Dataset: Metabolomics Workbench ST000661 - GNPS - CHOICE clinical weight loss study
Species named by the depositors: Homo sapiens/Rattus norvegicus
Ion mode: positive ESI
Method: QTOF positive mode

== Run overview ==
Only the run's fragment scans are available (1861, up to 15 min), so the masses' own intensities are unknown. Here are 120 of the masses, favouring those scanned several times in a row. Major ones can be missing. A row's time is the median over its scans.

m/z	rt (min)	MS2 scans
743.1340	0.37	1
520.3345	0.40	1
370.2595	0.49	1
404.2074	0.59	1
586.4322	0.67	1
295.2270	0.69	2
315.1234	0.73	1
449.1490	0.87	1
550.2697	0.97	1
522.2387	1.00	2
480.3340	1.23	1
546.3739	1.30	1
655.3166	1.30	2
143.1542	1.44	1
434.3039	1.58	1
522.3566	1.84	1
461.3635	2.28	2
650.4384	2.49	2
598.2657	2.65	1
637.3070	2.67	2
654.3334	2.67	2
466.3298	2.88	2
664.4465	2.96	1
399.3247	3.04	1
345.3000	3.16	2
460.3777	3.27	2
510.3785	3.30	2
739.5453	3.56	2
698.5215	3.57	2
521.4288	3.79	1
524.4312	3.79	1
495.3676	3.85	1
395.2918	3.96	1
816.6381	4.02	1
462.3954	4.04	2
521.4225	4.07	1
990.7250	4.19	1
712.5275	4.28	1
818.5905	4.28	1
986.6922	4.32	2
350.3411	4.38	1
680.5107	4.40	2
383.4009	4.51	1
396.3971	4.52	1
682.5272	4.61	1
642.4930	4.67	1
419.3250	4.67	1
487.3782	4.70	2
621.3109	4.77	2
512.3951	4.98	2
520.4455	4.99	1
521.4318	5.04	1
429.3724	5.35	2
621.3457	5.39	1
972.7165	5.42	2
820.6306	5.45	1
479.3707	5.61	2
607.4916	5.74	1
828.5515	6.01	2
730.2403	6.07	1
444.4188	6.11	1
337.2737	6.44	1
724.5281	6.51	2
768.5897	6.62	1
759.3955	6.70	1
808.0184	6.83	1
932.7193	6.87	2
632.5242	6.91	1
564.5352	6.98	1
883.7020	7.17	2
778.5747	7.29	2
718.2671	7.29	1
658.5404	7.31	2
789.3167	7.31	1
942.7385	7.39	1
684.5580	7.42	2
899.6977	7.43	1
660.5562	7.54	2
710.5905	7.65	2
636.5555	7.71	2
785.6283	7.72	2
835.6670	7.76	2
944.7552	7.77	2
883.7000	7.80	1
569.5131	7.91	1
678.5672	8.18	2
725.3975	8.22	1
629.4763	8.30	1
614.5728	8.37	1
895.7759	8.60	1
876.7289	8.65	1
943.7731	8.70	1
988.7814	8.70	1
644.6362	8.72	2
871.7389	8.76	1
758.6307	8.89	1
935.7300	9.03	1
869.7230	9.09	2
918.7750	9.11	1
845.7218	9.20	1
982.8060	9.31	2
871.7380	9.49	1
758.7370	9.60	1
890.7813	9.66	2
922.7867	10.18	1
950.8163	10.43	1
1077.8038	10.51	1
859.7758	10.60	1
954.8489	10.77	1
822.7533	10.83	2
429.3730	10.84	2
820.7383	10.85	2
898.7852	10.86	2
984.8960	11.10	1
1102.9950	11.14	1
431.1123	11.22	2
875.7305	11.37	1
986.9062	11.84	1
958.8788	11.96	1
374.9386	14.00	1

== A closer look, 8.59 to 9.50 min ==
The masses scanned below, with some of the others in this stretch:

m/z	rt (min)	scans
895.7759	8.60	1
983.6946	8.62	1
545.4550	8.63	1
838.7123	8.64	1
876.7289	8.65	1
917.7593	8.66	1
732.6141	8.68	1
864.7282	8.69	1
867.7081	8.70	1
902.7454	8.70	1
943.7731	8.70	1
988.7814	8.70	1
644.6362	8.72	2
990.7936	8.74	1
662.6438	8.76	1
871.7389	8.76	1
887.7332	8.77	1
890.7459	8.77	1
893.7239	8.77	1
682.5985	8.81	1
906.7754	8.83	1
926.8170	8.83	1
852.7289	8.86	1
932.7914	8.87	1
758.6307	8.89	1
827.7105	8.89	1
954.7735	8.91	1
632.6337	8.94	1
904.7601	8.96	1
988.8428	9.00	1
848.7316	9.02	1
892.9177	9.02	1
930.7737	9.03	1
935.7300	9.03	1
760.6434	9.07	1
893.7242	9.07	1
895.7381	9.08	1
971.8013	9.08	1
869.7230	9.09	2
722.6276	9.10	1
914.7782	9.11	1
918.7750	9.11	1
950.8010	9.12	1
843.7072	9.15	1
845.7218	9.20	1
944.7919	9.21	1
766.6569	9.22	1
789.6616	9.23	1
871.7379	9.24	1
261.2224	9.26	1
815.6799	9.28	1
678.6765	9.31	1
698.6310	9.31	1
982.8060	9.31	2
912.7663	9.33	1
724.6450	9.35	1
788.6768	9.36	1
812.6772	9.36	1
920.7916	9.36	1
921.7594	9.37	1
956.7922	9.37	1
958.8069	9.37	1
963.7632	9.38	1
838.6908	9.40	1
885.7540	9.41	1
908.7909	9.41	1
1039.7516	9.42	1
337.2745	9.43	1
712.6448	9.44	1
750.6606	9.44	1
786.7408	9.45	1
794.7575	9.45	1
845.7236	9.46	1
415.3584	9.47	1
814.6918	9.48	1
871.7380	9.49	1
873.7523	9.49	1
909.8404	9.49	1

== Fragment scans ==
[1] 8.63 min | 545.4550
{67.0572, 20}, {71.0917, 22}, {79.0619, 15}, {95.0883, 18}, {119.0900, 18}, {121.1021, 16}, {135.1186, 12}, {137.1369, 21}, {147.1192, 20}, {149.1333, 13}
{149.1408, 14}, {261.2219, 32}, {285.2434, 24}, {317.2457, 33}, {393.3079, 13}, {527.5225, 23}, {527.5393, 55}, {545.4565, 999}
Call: Fragments with one fitting formula: 149.1408 C5H17N4O+, 149.1333 C11H17+, 121.1021 C9H13+. No formula scored well. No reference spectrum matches.

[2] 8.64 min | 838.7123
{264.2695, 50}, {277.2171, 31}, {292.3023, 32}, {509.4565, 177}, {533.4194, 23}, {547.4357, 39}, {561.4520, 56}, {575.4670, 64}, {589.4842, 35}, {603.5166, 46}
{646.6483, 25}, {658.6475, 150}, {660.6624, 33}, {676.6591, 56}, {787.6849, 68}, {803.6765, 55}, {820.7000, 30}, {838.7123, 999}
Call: Tentatively the lipid HexCer 44:2;O2 (C50H95NO8, [M+H]+).
Annotated peaks: m/z 264.2695 C18H34N+; m/z 277.2171 C18H29O2+; m/z 509.4565 C32H61O4+; m/z 646.6483 C43H84NO2+ loss of C7H12O6; m/z 658.6475 C44H84NO2+ loss of C6H12O6; m/z 660.6624 C44H86NO2+ loss of C6H10O6; m/z 676.6591 C44H86NO3+ loss of C6H10O5; m/z 803.6765 C50H91O7+ loss of H2O + NH3; m/z 820.7000 C50H94NO7+ loss of H2O; m/z 838.7123 C50H96NO8+ (precursor)

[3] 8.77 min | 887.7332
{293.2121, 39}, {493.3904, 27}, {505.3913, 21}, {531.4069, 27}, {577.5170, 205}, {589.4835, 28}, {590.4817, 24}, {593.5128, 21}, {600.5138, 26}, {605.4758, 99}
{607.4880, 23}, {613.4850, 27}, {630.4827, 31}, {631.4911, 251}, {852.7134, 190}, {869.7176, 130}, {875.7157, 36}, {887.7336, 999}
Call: Best ion formula, uncertain: C55H99O8+. Another ion of the same compound would help confirm this.
Annotated peaks: m/z 293.2121 C18H29O3+; m/z 493.3904 C30H53O5+; m/z 505.3913 C31H53O5+; m/z 531.4069 C33H55O5+; m/z 577.5170 C37H69O4+; m/z 589.4835 C37H65O5+; m/z 593.5128 C37H69O5+; m/z 600.5138 C39H68O4+•; m/z 605.4758 C37H65O6+; m/z 613.4850 C39H65O5+; m/z 630.4827 C39H66O6+•; m/z 631.4911 C39H67O6+; m/z 887.7336 C55H99O8+ (precursor)

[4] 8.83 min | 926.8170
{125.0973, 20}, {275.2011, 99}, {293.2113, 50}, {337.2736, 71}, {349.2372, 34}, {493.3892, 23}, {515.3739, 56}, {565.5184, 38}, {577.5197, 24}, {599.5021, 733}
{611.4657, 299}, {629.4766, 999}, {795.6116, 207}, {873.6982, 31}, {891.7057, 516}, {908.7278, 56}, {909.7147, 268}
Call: Ion C59H108NO6+, likely [M+NH4]+ of C59H104O6; structure open. Likely class: Glycerolipids.
Annotated peaks: m/z 275.2011 C18H27O2+; m/z 293.2113 C18H29O3+; m/z 337.2736 C21H37O3+; m/z 515.3739 C32H51O5+; m/z 599.5021 C39H67O4+; m/z 629.4766 C39H65O6+

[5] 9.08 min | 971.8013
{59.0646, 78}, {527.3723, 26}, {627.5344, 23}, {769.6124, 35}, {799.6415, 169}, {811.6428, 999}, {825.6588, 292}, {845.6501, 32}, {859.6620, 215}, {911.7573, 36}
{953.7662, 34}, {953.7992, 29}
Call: Best ion formula, uncertain: C59H107N2O8+. Another ion of the same compound would help confirm this.
Annotated peaks: m/z 799.6415 C50H87O7+ loss of C9H20N2O; m/z 811.6428 C51H87O7+ loss of C8H20N2O; m/z 825.6588 C52H89O7+ loss of C7H18N2O

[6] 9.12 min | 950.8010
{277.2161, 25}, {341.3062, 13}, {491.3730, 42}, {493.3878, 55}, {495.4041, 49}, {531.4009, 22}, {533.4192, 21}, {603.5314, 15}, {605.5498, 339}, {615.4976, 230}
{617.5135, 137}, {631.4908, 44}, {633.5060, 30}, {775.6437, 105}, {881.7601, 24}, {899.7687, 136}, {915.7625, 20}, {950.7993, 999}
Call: Best ion formula, uncertain: C57H108NO9+.
Annotated peaks: m/z 277.2161 C18H29O2+; m/z 491.3730 C30H51O5+; m/z 493.3878 C30H53O5+; m/z 495.4041 C30H55O5+; m/z 533.4192 C33H57O5+; m/z 605.5498 C39H73O4+; m/z 617.5135 C39H69O5+; m/z 775.6437 C48H87O7+ loss of C9H21NO2; m/z 915.7625 C57H103O8+ loss of H2O + NH3; m/z 950.7993 C57H108NO9+ (precursor)

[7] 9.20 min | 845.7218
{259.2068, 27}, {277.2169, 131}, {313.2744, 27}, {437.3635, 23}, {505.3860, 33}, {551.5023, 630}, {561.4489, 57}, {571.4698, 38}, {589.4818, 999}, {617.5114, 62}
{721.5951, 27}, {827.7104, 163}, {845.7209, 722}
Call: Best ion formula, uncertain: C53H97O7+.
Annotated peaks: m/z 277.2169 C18H29O2+; m/z 551.5023 C35H67O4+; m/z 561.4489 C35H61O5+; m/z 589.4818 C37H65O5+; m/z 617.5114 C39H69O5+; m/z 827.7104 C53H95O6+ loss of H2O; m/z 845.7209 C53H97O7+ (precursor)

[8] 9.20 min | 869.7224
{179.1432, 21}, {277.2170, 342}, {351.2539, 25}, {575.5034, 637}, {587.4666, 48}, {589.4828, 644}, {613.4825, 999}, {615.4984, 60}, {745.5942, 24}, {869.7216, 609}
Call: Best ion formula, uncertain: C55H97O7+.
Annotated peaks: m/z 277.2170 C18H29O2+; m/z 575.5034 C37H67O4+; m/z 587.4666 C37H63O5+; m/z 589.4828 C37H65O5+; m/z 613.4825 C39H65O5+; m/z 615.4984 C39H67O5+; m/z 869.7216 C55H97O7+ (precursor)

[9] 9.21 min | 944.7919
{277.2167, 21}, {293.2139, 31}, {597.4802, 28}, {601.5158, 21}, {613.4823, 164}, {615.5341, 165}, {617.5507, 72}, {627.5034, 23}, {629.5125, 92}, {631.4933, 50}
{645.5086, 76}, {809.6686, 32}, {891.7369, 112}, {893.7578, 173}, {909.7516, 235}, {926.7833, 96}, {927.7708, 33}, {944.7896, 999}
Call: Best ion formula, uncertain: C58H106NO8+.
Annotated peaks: m/z 277.2167 C18H29O2+; m/z 293.2139 C21H27N+•; m/z 613.4823 C39H65O5+; m/z 615.5341 C40H71O4+; m/z 617.5507 C40H73O4+; m/z 629.5125 C40H69O5+; m/z 631.4933 C39H67O6+; m/z 645.5086 C40H69O6+; m/z 909.7516 C58H101O7+ loss of H2O + NH3; m/z 926.7833 C58H104NO7+ loss of H2O; m/z 927.7708 C58H103O8+ loss of NH3; m/z 944.7896 C58H106NO8+ (precursor)

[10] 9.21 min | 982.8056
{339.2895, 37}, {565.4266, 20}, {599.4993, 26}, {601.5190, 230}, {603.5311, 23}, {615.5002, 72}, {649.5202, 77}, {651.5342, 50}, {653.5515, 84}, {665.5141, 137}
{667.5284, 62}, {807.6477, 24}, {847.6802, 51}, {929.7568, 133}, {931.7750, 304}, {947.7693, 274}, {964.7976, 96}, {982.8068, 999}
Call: Mass differences fit H2O to 964.7976, H2O + NH3 to 947.7693. No formula scored well. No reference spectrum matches.

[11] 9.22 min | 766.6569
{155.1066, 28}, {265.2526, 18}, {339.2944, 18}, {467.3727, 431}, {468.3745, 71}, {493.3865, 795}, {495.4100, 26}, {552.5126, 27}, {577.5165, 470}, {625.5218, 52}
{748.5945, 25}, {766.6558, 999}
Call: Best ion formula, uncertain: C46H88NO7+.
Annotated peaks: m/z 467.3727 C28H51O5+; m/z 493.3865 C30H53O5+; m/z 577.5165 C37H69O4+ loss of C9H19NO3; m/z 766.6558 C46H88NO7+ (precursor)

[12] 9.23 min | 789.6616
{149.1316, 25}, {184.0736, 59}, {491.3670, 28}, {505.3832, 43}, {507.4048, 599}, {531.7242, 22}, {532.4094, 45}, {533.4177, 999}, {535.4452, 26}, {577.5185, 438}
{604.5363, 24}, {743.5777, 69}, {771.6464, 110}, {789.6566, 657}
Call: Best ion formula, uncertain: C49H89O7+.
Annotated peaks: m/z 507.4048 C31H55O5+; m/z 533.4177 C33H57O5+; m/z 577.5185 C37H69O4+; m/z 771.6464 C49H87O6+ loss of H2O; m/z 789.6566 C49H89O7+ (precursor)

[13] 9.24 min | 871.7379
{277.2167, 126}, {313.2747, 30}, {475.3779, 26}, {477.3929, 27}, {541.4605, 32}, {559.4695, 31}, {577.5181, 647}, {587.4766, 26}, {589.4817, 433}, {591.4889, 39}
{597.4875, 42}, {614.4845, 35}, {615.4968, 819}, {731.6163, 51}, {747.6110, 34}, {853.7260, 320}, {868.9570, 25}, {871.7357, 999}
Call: Best ion formula, uncertain: C55H99O7+.
Annotated peaks: m/z 277.2167 C18H29O2+; m/z 577.5181 C37H69O4+; m/z 589.4817 C37H65O5+; m/z 597.4875 C39H65O4+; m/z 615.4968 C39H67O5+; m/z 731.6163 C46H83O6+ loss of C9H16O; m/z 747.6110 C46H83O7+ loss of C9H16; m/z 853.7260 C55H97O6+ loss of H2O; m/z 871.7357 C55H99O7+ (precursor)

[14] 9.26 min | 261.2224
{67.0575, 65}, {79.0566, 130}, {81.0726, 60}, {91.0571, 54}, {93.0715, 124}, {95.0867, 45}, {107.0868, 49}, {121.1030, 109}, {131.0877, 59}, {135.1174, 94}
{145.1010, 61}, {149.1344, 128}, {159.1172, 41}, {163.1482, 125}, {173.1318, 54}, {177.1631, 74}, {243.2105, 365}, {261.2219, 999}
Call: Fragments with one fitting formula: 163.1482 C12H19+, 159.1172 C12H15+, 145.1010 C11H13+, 135.1174 C10H15+. No formula scored well. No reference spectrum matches.

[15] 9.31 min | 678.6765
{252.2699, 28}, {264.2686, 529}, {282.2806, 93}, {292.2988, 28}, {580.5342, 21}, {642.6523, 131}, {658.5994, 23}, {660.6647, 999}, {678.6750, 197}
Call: The fragments point to ceramide: Cer 18:1;O2/26:0, C44H87NO3, [M+H]+.
Annotated peaks: m/z 264.2686 C18H34N+; m/z 282.2806 C18H36NO+; m/z 642.6523 C44H84NO+ loss of 2 H2O; m/z 660.6647 C44H86NO2+ loss of H2O; m/z 678.6750 C44H88NO3+ (precursor)

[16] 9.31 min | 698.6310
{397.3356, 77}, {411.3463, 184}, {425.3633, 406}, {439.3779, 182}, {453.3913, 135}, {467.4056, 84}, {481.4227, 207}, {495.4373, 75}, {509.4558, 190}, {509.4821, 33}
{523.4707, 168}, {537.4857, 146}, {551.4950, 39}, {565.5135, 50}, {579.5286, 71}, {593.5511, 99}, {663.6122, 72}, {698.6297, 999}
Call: Level 3: TG 39:0 | C42H80O6 | [M+NH4]+.
Annotated peaks: m/z 411.3463 C25H47O4+; m/z 425.3633 C26H49O4+; m/z 439.3779 C27H51O4+; m/z 509.4558 C32H61O4+ loss of C10H23NO2; m/z 523.4707 C33H63O4+ loss of C9H21NO2; m/z 537.4857 C34H65O4+ loss of C8H19NO2; m/z 593.5511 C38H73O4+ loss of C4H11NO2; m/z 698.6297 C42H84NO6+ (precursor)

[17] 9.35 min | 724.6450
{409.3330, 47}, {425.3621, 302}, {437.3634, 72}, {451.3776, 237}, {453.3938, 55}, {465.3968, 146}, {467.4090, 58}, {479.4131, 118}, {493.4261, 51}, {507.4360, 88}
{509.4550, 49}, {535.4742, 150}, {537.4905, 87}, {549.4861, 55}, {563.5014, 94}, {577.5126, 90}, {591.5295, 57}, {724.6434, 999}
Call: [M+NH4]+ of TG 41:1, C44H82O6 (rule-based lipid annotation).
Annotated peaks: m/z 409.3330 C25H45O4+; m/z 425.3621 C26H49O4+; m/z 437.3634 C27H49O4+; m/z 451.3776 C28H51O4+; m/z 453.3938 C28H53O4+; m/z 465.3968 C29H53O4+; m/z 467.4090 C29H55O4+; m/z 493.4261 C31H57O4+; m/z 509.4550 C32H61O4+; m/z 535.4742 C34H63O4+ loss of C10H23NO2; m/z 537.4905 C34H65O4+ loss of C10H21NO2; m/z 549.4861 C35H65O4+ loss of C9H21NO2; m/z 563.5014 C36H67O4+ loss of C8H19NO2; m/z 724.6434 C44H86NO6+ (precursor)

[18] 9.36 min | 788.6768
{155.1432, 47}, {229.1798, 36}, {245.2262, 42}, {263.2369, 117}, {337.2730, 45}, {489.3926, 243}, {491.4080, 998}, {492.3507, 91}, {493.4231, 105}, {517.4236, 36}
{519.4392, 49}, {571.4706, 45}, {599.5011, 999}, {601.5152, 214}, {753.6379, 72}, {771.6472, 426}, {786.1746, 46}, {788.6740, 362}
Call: Level 3: TG 46:4 | C49H86O6 | [M+NH4]+.
Annotated peaks: m/z 155.1432 C10H19O+; m/z 245.2262 C18H29+; m/z 263.2369 C18H31O+; m/z 337.2730 C21H37O3+; m/z 489.3926 C31H53O4+; m/z 491.4080 C31H55O4+; m/z 493.4231 C31H57O4+; m/z 519.4392 C33H59O4+; m/z 571.4706 C37H63O4+; m/z 599.5011 C39H67O4+ loss of C10H23NO2; m/z 753.6379 C49H85O5+ loss of H2O + NH3; m/z 771.6472 C49H87O6+ loss of NH3; m/z 788.6740 C49H90NO6+ (precursor)

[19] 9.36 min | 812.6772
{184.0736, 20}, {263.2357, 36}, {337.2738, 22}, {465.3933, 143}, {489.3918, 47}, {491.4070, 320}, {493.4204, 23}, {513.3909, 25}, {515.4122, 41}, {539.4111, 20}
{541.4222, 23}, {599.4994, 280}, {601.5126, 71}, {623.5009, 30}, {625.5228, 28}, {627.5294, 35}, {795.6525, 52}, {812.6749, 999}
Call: Level 3: TG 48:6 | C51H86O6 | [M+NH4]+.
Annotated peaks: m/z 337.2738 C21H37O3+; m/z 465.3933 C29H53O4+; m/z 489.3918 C31H53O4+; m/z 515.4122 C33H55O4+; m/z 539.4111 C35H55O4+; m/z 623.5009 C41H67O4+ loss of C10H23NO2; m/z 625.5228 C41H69O4+ loss of C10H21NO2; m/z 795.6525 C51H87O6+ loss of NH3; m/z 812.6749 C51H90NO6+ (precursor)

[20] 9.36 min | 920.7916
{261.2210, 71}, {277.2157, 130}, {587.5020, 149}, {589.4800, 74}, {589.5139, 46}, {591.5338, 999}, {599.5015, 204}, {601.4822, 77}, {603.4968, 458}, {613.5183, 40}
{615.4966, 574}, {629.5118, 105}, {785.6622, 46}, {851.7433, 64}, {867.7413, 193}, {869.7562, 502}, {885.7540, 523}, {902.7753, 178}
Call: Best ion formula, uncertain: C56H106NO8+.
Annotated peaks: m/z 261.2210 C18H29O+; m/z 277.2157 C18H29O2+; m/z 587.5020 C38H67O4+; m/z 591.5338 C38H71O4+; m/z 603.4968 C38H67O5+; m/z 867.7413 C56H99O6+ loss of 2 H2O + NH3; m/z 885.7540 C56H101O7+ loss of H2O + NH3

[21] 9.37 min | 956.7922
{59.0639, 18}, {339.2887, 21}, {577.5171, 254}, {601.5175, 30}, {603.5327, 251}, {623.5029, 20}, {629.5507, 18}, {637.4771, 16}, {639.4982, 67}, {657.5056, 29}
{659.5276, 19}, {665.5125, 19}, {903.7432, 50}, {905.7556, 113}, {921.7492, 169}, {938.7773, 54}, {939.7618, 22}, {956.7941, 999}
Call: Best ion formula, uncertain: C57H107NNaO8+. Another ion of the same compound would help confirm this.
Annotated peaks: m/z 623.5029 C39H68NaO4+; m/z 639.4982 C39H68NaO5+; m/z 657.5056 C39H70NaO6+; m/z 659.5276 C41H71O6+; m/z 938.7773 C57H105NNaO7+ loss of H2O; m/z 939.7618 C57H104NaO8+ loss of NH3; m/z 956.7941 C57H107NNaO8+ (precursor)

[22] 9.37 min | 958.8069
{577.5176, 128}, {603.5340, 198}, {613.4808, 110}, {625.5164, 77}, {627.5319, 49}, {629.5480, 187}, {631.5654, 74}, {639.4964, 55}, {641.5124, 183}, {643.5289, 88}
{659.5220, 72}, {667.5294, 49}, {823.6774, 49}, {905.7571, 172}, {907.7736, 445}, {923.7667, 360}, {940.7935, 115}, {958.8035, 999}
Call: Best ion formula, uncertain: C59H108NO8+.
Annotated peaks: m/z 577.5176 C37H69O4+; m/z 603.5340 C39H71O4+; m/z 613.4808 C39H65O5+; m/z 625.5164 C41H69O4+; m/z 627.5319 C41H71O4+; m/z 629.5480 C41H73O4+; m/z 631.5654 C41H75O4+; m/z 641.5124 C41H69O5+; m/z 643.5289 C41H71O5+; m/z 659.5220 C41H71O6+; m/z 905.7571 C59H101O6+ loss of 2 H2O + NH3; m/z 923.7667 C59H103O7+ loss of H2O + NH3; m/z 940.7935 C59H106NO7+ loss of H2O; m/z 958.8035 C59H108NO8+ (precursor)

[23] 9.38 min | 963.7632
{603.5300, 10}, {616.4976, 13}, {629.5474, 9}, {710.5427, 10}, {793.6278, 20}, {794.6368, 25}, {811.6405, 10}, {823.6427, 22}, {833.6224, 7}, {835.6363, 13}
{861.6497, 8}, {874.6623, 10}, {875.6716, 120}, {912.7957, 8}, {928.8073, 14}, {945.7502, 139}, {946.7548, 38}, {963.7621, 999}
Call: Best ion formula, uncertain: C59H104NaO8+.
Annotated peaks: m/z 603.5300 C37H72NaO4+; m/z 629.5474 C39H74NaO4+; m/z 794.6368 C49H87NaO6+•; m/z 811.6405 C49H88NaO7+ loss of C10H16O; m/z 875.6716 C54H92NaO7+ loss of C5H12O; m/z 945.7502 C59H102NaO7+ loss of H2O; m/z 963.7621 C59H104NaO8+ (precursor)

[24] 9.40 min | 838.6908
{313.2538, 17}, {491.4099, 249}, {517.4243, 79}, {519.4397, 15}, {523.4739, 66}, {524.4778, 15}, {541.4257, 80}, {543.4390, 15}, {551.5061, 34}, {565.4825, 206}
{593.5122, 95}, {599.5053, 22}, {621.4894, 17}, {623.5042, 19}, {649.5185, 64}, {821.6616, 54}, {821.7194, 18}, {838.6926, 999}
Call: Level 3: TG 50:7 | C53H88O6 | [M+NH4]+.
Annotated peaks: m/z 313.2538 C22H33O+; m/z 491.4099 C31H55O4+; m/z 517.4243 C33H57O4+; m/z 519.4397 C33H59O4+; m/z 523.4739 C33H63O4+; m/z 541.4257 C35H57O4+; m/z 543.4390 C35H59O4+; m/z 551.5061 C35H67O4+; m/z 565.4825 C35H65O5+; m/z 593.5122 C37H69O5+; m/z 599.5053 C39H67O4+; m/z 621.4894 C41H65O4+; m/z 623.5042 C41H67O4+; m/z 649.5185 C43H69O4+ loss of C10H23NO2; m/z 838.6926 C53H92NO6+ (precursor)

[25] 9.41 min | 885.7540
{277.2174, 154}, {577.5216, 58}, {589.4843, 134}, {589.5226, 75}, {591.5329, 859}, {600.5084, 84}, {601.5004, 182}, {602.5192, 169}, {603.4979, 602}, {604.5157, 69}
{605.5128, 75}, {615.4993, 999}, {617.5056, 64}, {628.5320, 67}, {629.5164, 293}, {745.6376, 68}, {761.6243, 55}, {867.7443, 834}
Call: Best ion formula, uncertain: C56H101O7+.
Annotated peaks: m/z 277.2174 C18H29O2+; m/z 577.5216 C37H69O4+; m/z 589.4843 C37H65O5+; m/z 589.5226 C38H69O4+; m/z 591.5329 C38H71O4+; m/z 603.4979 C38H67O5+; m/z 605.5128 C38H69O5+; m/z 615.4993 C39H67O5+; m/z 629.5164 C40H69O5+; m/z 745.6376 C47H85O6+ loss of C9H16O; m/z 867.7443 C56H99O6+ loss of H2O

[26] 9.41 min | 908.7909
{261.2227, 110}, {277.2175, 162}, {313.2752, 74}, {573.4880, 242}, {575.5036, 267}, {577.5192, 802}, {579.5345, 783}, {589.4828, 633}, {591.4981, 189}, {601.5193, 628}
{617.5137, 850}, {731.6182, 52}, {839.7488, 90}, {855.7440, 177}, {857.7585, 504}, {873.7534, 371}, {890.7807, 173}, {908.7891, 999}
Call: Best ion formula, uncertain: C55H106NO8+. Likely class: Glycerolipids.
Annotated peaks: m/z 261.2227 C18H29O+; m/z 277.2175 C18H29O2+; m/z 313.2752 C19H37O3+; m/z 575.5036 C37H67O4+; m/z 577.5192 C37H69O4+; m/z 579.5345 C37H71O4+; m/z 591.4981 C37H67O5+; m/z 855.7440 C55H99O6+ loss of 2 H2O + NH3; m/z 873.7534 C55H101O7+ loss of H2O + NH3; m/z 890.7807 C55H104NO7+ loss of H2O; m/z 908.7891 C55H106NO8+ (precursor)

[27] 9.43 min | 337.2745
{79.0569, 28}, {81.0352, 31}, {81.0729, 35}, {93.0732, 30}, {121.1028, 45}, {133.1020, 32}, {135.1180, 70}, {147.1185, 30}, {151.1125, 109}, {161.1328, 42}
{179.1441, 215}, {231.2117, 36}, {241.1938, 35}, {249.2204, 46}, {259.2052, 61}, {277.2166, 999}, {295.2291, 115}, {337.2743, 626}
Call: Likely the lipid FA 21:3;O (C21H36O3, [M+H]+).
Annotated peaks: m/z 135.1180 C10H15+; m/z 151.1125 C10H15O+ loss of C11H22O2; m/z 161.1328 C12H17+ loss of C9H20O3; m/z 179.1441 C12H19O+ loss of C9H18O2; m/z 249.2204 C17H29O+ loss of C4H8O2; m/z 259.2052 C18H27O+; m/z 277.2166 C18H29O2+ loss of C3H8O; m/z 337.2743 C21H37O3+ (precursor)

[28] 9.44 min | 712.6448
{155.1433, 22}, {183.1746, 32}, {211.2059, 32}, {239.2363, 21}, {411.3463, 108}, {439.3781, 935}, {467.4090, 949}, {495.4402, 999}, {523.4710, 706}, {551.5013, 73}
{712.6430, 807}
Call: triacylglycerol; TG 40:0; C43H82O6; [M+NH4]+.
Annotated peaks: m/z 411.3463 C25H47O4+; m/z 439.3781 C27H51O4+; m/z 467.4090 C29H55O4+; m/z 495.4402 C31H59O4+; m/z 523.4710 C33H63O4+ loss of C10H23NO2; m/z 551.5013 C35H67O4+ loss of C8H19NO2; m/z 712.6430 C43H86NO6+ (precursor)

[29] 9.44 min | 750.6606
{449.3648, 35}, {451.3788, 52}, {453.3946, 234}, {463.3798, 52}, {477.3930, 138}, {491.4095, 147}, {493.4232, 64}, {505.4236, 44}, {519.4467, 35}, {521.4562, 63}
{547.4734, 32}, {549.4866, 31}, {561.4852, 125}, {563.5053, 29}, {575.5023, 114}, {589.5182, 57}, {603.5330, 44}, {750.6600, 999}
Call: Level 3: TG 43:2 | C46H84O6 | [M+NH4]+.
Annotated peaks: m/z 449.3648 C28H49O4+; m/z 451.3788 C28H51O4+; m/z 453.3946 C28H53O4+; m/z 463.3798 C29H51O4+; m/z 477.3930 C30H53O4+; m/z 491.4095 C31H55O4+; m/z 493.4232 C31H57O4+; m/z 505.4236 C32H57O4+; m/z 521.4562 C33H61O4+; m/z 547.4734 C35H63O4+; m/z 549.4866 C35H65O4+; m/z 561.4852 C36H65O4+ loss of C10H23NO2; m/z 563.5053 C36H67O4+ loss of C10H21NO2; m/z 575.5023 C37H67O4+ loss of C9H21NO2; m/z 589.5182 C38H69O4+ loss of C8H19NO2; m/z 603.5330 C39H71O4+ loss of C7H17NO2; m/z 750.6600 C46H88NO6+ (precursor)

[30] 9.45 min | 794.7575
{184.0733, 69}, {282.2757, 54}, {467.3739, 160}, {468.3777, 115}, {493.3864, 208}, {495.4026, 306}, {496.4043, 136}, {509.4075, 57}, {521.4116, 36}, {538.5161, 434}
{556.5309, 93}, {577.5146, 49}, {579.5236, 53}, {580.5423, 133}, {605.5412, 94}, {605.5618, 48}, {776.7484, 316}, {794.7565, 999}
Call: Ion C50H100NO5+, likely [M+H]+ of C50H99NO5; structure open.

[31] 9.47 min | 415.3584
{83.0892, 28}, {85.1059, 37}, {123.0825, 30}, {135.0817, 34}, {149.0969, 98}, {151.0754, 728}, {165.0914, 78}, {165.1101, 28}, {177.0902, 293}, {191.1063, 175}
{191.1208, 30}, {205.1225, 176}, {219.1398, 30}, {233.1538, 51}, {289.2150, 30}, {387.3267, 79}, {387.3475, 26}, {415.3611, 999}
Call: Mass differences fit C2H4 to 387.3267. Fragments with one fitting formula: 149.0969 C10H13O+. No formula scored well. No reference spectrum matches.

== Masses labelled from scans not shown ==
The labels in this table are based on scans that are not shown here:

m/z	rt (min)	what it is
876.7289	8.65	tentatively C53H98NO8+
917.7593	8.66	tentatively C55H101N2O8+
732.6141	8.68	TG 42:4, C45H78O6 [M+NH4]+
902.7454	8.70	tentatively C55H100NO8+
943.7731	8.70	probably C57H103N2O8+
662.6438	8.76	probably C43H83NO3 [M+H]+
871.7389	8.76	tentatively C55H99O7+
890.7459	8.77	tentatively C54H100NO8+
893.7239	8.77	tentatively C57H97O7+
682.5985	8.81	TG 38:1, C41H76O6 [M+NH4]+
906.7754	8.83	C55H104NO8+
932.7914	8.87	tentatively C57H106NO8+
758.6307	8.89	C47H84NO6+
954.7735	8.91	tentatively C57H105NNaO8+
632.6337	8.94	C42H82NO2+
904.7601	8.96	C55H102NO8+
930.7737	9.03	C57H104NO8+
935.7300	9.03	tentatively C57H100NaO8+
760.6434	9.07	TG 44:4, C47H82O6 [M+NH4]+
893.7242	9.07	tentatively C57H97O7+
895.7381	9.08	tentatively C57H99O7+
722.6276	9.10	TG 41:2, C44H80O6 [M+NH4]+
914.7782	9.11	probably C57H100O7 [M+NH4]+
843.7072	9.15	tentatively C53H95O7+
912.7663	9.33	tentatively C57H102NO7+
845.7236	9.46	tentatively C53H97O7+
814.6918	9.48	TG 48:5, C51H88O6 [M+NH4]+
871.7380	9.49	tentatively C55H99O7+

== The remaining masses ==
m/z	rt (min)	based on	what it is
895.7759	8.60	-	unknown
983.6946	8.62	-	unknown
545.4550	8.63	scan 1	unknown
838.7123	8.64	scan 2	tentatively HexCer 44:2;O2, C50H95NO8 [M+H]+
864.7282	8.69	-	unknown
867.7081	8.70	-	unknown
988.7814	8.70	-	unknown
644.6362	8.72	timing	probably [M+H-H2O]+ of the molecule that gives 662.6438 (C43H83NO3)
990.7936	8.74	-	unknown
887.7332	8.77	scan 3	tentatively C55H99O8+
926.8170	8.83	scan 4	probably C59H104O6 [M+NH4]+
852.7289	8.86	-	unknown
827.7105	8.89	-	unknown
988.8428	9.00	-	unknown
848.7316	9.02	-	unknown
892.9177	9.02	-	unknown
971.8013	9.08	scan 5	tentatively C59H107N2O8+
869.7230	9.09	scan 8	tentatively C55H97O7+
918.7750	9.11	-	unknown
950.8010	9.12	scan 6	tentatively C57H108NO9+
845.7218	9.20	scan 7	tentatively C53H97O7+
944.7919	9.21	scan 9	tentatively C58H106NO8+
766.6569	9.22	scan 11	tentatively C46H88NO7+
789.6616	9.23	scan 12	tentatively C49H89O7+
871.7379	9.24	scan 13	tentatively C55H99O7+
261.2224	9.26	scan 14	unknown
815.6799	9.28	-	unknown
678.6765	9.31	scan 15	Cer 18:1;O2/26:0, C44H87NO3 [M+H]+
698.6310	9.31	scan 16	TG 39:0, C42H80O6 [M+NH4]+
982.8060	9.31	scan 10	unknown
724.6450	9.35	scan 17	TG 41:1, C44H82O6 [M+NH4]+
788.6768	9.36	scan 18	TG 46:4, C49H86O6 [M+NH4]+
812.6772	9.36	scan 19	TG 48:6, C51H86O6 [M+NH4]+
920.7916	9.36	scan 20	tentatively C56H106NO8+
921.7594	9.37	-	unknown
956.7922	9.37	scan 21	tentatively C57H107NNaO8+
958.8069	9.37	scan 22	tentatively C59H108NO8+
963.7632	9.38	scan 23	tentatively C59H104NaO8+
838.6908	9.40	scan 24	TG 50:7, C53H88O6 [M+NH4]+
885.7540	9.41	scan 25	tentatively C56H101O7+
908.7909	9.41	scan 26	tentatively C55H106NO8+
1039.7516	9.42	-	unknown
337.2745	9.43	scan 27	likely FA 21:3;O, C21H36O3 [M+H]+
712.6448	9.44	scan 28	TG 40:0, C43H82O6 [M+NH4]+
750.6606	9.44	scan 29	TG 43:2, C46H84O6 [M+NH4]+
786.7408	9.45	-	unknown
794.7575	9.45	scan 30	probably C50H99NO5 [M+H]+
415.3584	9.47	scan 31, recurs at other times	unknown (perhaps background, or a peak's tail)
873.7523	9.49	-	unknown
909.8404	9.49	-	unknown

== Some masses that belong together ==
- At 8.76 min, 2 masses probably come from one molecule, C43H83NO3: 662.6438 [M+H]+ and 644.6362 [M+H-H2O]+.